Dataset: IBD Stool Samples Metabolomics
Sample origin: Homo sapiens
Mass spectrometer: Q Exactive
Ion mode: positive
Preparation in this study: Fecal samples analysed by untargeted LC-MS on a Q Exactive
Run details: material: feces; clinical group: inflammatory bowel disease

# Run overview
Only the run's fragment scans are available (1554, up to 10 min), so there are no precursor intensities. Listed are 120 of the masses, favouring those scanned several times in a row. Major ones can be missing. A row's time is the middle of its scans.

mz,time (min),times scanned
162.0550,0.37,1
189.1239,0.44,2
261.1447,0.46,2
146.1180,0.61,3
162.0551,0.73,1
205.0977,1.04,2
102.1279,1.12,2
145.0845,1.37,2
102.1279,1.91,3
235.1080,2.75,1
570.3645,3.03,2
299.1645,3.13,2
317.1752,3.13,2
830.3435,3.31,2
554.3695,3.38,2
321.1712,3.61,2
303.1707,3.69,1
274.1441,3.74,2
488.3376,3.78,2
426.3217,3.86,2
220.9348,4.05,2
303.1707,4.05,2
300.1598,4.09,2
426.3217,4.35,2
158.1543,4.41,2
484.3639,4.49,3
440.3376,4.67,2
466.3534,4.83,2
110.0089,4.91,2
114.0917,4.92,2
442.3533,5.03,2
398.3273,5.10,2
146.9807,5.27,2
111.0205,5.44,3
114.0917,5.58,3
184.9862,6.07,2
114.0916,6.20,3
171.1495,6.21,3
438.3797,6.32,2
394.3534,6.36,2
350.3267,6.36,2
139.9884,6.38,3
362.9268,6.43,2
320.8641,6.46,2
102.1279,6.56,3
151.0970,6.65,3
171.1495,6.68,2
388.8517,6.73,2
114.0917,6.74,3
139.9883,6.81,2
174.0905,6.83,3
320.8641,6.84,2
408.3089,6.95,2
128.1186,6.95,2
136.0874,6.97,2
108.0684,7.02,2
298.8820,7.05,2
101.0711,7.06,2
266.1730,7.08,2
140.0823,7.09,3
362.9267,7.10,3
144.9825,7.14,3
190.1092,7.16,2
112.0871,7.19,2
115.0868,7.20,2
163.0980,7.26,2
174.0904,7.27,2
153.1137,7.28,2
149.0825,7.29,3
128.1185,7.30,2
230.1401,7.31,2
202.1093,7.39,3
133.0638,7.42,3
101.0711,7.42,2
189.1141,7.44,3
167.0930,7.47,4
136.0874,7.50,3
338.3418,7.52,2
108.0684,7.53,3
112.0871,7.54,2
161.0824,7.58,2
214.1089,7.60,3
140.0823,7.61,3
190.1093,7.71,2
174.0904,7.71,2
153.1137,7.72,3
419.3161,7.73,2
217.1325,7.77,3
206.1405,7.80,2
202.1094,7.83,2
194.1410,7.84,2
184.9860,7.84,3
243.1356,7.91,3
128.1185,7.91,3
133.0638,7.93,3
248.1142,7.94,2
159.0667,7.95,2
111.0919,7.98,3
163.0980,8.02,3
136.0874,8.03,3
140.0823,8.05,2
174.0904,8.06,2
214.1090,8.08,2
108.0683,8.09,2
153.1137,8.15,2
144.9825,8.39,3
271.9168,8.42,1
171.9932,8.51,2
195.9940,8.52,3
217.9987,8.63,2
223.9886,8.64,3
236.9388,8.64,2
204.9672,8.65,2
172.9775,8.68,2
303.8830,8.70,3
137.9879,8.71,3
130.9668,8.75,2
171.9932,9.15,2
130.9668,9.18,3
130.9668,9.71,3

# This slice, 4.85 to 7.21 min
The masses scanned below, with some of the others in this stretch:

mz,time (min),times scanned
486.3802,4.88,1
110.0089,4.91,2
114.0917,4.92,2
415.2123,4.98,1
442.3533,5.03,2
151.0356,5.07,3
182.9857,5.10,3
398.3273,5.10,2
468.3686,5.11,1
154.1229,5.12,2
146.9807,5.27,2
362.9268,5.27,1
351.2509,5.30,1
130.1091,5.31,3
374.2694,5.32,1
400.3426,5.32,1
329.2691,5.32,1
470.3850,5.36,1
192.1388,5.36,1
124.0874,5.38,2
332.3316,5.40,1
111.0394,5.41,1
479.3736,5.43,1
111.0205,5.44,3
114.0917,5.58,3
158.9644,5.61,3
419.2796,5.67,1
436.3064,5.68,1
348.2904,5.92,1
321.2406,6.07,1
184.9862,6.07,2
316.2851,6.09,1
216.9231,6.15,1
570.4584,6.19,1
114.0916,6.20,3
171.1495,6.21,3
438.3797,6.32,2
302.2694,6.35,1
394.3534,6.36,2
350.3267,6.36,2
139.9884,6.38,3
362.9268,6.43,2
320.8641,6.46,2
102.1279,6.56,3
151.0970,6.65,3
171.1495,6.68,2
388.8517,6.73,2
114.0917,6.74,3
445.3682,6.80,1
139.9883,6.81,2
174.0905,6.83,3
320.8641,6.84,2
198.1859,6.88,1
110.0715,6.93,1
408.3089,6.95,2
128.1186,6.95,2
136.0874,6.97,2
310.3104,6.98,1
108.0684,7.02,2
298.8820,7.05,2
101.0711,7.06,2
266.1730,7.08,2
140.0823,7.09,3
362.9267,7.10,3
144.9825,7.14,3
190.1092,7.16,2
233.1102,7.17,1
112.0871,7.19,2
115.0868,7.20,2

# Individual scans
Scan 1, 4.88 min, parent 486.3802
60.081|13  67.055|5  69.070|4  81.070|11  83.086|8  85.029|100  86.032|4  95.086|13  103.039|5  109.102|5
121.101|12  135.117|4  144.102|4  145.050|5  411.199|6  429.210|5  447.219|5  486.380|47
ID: [M+H]+ of CAR 20:1;O2, C27H51NO6 (rule-based lipid annotation).

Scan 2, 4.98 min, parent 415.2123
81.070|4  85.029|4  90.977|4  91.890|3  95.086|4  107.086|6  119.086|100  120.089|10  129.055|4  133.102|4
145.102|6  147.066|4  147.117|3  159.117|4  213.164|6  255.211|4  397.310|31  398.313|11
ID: Ion C24H31O6+, likely [M+H]+ of C24H30O6; structure open.
Possible structures for C24H30O6 [M+H]+ (probability):
- 38% Dimethyldibenzylidene sorbitol, Cc1ccc(C2OC3COC(c4ccc(C)c(C)c4)OC3C(C(O)CO)O2)cc1C
- 11% CCc1ccc(C2OC3COC(c4ccc(CC)cc4)OC3C(C(O)CO)O2)cc1
- 6% CCc1ccc(Cc2cc(C3OC(CO)C(O)C(O)C3O)c(C)c3c2OCC3)cc1
- 5% Cc1ccc(C)c(C2OC3COC(c4cc(C)ccc4C)OC3C(C(O)CO)O2)c1
- 5% Cc1cccc(C2OC3COC(c4cccc(C)c4C)OC3C(C(O)CO)O2)c1C
- 35% none of these

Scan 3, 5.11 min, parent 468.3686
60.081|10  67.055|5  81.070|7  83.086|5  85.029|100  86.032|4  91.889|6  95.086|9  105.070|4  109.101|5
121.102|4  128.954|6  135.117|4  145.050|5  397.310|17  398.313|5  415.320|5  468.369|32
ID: Lipid: CAR 20:2;O (C27H49NO5, [M+H]+). The places of the oxygens and of any double bond are not determined.

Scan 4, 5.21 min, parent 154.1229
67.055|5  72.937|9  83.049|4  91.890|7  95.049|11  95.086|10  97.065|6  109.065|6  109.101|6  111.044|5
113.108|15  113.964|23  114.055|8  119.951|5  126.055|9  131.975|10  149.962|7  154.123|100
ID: Neutral losses: CH3NO to 109.101, C2H7N to 109.065, C3H9N to 95.049. Ion formula probably C9H16NO+.

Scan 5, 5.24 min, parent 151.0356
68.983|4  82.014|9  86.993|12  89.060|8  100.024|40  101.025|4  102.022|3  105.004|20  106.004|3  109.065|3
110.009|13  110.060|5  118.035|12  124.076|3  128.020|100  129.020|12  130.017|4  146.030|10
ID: Probably not a sample metabolite as such: magnesium adduct ion, MgC5H7N2O2+.

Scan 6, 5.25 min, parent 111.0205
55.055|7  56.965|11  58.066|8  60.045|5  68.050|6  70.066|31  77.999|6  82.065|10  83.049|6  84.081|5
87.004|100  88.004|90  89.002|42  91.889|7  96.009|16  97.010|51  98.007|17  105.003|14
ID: No annotation.

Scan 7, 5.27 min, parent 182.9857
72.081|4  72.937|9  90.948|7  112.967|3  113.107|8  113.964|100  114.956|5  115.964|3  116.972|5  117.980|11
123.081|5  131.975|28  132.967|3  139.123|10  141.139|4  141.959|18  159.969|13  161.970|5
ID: Likely inorganic or metal-containing ion.

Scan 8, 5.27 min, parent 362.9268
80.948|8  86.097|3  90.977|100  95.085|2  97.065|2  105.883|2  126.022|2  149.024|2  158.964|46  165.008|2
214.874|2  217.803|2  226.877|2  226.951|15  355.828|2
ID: Likely salt cluster ion.

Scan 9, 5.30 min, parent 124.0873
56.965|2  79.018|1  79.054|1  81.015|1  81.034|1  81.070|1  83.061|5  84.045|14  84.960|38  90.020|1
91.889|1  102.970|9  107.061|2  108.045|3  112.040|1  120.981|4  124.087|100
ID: Ion formula probably C6H10N3+. This spectrum alone may not be enough to confirm it.

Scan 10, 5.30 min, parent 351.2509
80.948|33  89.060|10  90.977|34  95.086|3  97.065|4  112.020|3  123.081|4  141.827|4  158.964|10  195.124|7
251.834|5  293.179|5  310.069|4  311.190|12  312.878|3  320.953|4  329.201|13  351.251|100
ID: Ion formula probably C19H36NaO4+. This scan alone may not settle the call.

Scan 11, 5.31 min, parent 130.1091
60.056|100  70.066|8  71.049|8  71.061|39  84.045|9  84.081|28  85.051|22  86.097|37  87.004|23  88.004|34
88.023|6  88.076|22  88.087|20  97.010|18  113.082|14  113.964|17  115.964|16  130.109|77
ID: Neutral losses: NH3 to 113.082, C2H7N to 85.051. Ion C4H12N5+, likely [M+H]+ of C4H11N5; structure open.

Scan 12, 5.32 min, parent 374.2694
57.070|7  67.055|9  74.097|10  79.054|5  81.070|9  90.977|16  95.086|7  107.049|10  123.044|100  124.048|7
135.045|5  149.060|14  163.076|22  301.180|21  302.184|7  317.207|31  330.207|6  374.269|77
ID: Ion C23H36NO3+, likely [M+H]+ of C23H35NO3; structure open.

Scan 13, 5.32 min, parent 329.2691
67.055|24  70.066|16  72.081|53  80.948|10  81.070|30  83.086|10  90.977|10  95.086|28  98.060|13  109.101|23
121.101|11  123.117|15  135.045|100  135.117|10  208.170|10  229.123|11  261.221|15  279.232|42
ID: Low-mass fragments fit 109.101 C8H13+, 95.086 C7H11+, 81.070 C6H9+, 72.081 C4H10N+, 67.055 C5H7+.

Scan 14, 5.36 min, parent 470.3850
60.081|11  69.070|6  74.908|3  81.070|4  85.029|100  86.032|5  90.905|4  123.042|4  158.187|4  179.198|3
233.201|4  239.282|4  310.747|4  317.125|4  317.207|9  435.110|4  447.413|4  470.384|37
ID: Fragments are those of a acylcarnitine. Mass fits CAR 20:1;O, C27H51NO5, as [M+H]+. The places of the oxygens and of any double bond are not determined.

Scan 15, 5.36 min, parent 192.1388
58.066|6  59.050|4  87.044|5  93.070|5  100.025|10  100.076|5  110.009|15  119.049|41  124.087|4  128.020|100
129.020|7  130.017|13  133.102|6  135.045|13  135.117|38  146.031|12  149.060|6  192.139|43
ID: Ion formula probably C12H18NO+. Much of the strong signal is not assigned to this ion.

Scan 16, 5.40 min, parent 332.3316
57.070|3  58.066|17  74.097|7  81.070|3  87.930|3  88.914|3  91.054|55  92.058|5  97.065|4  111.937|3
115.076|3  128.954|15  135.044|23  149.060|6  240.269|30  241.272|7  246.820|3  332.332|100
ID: The ion is C23H42N+. Likely class: Benzene and substituted derivatives. This scan alone may not settle the call.

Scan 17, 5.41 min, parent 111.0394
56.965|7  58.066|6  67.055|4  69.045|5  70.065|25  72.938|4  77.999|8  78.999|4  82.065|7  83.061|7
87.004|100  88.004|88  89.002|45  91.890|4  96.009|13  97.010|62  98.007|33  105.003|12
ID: No annotation.

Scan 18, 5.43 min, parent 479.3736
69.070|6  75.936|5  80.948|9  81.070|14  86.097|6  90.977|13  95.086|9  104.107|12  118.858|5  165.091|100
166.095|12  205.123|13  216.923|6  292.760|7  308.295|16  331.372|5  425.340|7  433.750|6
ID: Ion C29H51O5+, likely [M+H]+ of C29H50O5; structure open.

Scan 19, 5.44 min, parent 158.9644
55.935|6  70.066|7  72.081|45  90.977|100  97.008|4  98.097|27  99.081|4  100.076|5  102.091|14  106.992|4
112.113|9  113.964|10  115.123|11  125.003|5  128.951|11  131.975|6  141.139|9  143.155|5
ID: Likely salt cluster ion. This scan alone may not settle the call.

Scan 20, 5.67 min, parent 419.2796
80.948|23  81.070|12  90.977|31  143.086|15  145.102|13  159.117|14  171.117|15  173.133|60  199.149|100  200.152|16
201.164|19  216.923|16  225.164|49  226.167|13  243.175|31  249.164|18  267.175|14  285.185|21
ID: [M+H]+ of C25H38O5. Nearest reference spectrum Simvastatin, C(CC1C(C)C=CC2=CC(C)CC(OC(=O)C(C)(C)CC)C21)C1CC(O)CC(=O)O1; the fit is partial, so an isomer is as likely. Class: Organoheterocyclic compounds > Lactones.

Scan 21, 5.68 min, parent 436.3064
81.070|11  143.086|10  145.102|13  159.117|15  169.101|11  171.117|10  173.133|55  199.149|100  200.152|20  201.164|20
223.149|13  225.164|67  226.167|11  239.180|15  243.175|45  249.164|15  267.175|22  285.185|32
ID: Appears at about the same time as scan 20, and the two masses fit one molecule, C25H38O5, as [M+H]+ there and [M+NH4]+ here. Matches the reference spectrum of Simvastatin. Formula C25H38O5, ion [M+NH4]+, structure CCC(C)(C)C(=O)OC1CC(C)C=C2C=CC(C)C(CCC3CC(O)CC(=O)O3)C21. Regioisomers cannot be ruled out by MS2.

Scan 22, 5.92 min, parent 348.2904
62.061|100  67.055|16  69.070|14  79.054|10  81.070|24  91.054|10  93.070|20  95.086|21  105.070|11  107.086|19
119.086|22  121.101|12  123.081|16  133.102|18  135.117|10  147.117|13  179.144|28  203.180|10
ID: [M+H]+ of NAE 20:4, C22H37NO2 (rule-based lipid annotation). Double-bond position and branching are not determined.

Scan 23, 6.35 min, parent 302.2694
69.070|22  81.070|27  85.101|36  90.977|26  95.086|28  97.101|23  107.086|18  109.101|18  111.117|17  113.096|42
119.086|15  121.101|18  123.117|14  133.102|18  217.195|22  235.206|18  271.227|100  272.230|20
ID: Ion C17H36NO3+, likely [M+NH4]+ of C17H32O3; structure open.
Possible structures for C17H32O3 [M+NH4]+ (probability):
- 11% methyl 10-oxohexadecanoate, CCCCCCC(=O)CCCCCCCCC(=O)OC (in silico)
- 89% none of these

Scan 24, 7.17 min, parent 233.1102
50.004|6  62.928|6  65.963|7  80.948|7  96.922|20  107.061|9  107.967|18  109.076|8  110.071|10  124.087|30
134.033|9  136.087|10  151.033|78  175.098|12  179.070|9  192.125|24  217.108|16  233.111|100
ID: Low-mass fragments fit 109.076 C6H9N2+, 107.061 C6H7N2+.

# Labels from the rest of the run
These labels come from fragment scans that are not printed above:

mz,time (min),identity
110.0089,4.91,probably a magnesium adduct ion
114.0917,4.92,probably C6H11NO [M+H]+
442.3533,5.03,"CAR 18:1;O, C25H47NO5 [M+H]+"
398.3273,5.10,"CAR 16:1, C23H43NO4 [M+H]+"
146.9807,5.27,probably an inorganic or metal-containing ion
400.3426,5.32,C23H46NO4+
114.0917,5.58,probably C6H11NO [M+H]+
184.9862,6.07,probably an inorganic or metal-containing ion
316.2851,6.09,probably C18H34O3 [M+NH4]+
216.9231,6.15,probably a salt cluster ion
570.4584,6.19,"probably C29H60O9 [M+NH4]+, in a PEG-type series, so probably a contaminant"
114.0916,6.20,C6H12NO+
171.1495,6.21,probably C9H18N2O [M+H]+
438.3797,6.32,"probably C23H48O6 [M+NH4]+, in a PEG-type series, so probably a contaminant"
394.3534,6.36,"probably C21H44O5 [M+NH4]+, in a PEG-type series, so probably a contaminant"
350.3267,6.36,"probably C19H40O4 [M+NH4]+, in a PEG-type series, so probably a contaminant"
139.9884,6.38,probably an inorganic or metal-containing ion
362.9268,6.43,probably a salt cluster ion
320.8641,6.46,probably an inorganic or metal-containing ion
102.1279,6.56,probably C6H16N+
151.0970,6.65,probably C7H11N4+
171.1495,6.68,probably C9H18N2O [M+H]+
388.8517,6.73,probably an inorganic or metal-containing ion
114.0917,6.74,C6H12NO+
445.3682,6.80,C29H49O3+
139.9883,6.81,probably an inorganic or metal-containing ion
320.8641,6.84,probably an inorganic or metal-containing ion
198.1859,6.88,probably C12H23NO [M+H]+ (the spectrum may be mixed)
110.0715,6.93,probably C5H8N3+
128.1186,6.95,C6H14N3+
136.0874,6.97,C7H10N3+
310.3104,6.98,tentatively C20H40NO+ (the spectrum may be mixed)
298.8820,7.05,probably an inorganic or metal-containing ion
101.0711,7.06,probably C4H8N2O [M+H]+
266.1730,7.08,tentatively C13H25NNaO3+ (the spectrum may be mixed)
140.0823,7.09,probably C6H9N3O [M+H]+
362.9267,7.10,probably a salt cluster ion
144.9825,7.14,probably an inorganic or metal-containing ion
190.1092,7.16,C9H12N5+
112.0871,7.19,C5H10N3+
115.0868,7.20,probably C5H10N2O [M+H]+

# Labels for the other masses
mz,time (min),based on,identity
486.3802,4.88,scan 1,"CAR 20:1;O2, C27H51NO6 [M+H]+"
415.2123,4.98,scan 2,probably C24H30O6 [M+H]+
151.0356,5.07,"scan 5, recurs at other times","probably a magnesium adduct ion (perhaps background, or a peak's tail)"
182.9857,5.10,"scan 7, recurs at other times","probably an inorganic or metal-containing ion (perhaps background, or a peak's tail)"
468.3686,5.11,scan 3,"CAR 20:2;O, C27H49NO5 [M+H]+"
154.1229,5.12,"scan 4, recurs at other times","tentatively C9H16NO+ (perhaps background, or a peak's tail)"
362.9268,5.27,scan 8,probably a salt cluster ion
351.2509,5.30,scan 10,tentatively C19H36NaO4+
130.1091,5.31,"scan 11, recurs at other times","probably C4H11N5 [M+H]+ (perhaps background, or a peak's tail)"
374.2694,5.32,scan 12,probably C23H35NO3 [M+H]+
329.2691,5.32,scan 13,unassigned
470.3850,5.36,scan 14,"CAR 20:1;O, C27H51NO5 [M+H]+"
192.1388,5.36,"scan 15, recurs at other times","tentatively C12H18NO+ (the spectrum may be mixed) (perhaps background, or a peak's tail)"
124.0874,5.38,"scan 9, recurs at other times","tentatively C6H10N3+ (perhaps background, or a peak's tail)"
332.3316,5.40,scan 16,probably C23H42N+
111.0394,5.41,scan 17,unassigned
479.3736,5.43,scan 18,probably C29H50O5 [M+H]+
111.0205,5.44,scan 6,unassigned
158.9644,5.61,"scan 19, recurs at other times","probably a salt cluster ion (perhaps background, or a peak's tail)"
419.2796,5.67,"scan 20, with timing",probably [M+H]+ of the molecule that gives 436.3064 (putatively Simvastatin)
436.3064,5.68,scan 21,"putatively Simvastatin, C25H38O5 [M+NH4]+"
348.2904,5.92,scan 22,"NAE 20:4, C22H37NO2 [M+H]+"
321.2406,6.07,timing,probably [M+Na]+ of the molecule that gives 316.2851 (C18H34O3)
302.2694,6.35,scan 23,probably C17H32O3 [M+NH4]+
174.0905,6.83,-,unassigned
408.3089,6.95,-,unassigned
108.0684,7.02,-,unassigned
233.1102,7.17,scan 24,unassigned

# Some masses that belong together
- At 5.68 min, 2 masses probably come from one molecule, putatively Simvastatin (C25H38O5): 436.3064 [M+NH4]+ and 419.2796 [M+H]+.
- At 6.09 min, 2 masses probably come from one molecule, C18H34O3: 316.2851 [M+NH4]+ and 321.2406 [M+Na]+.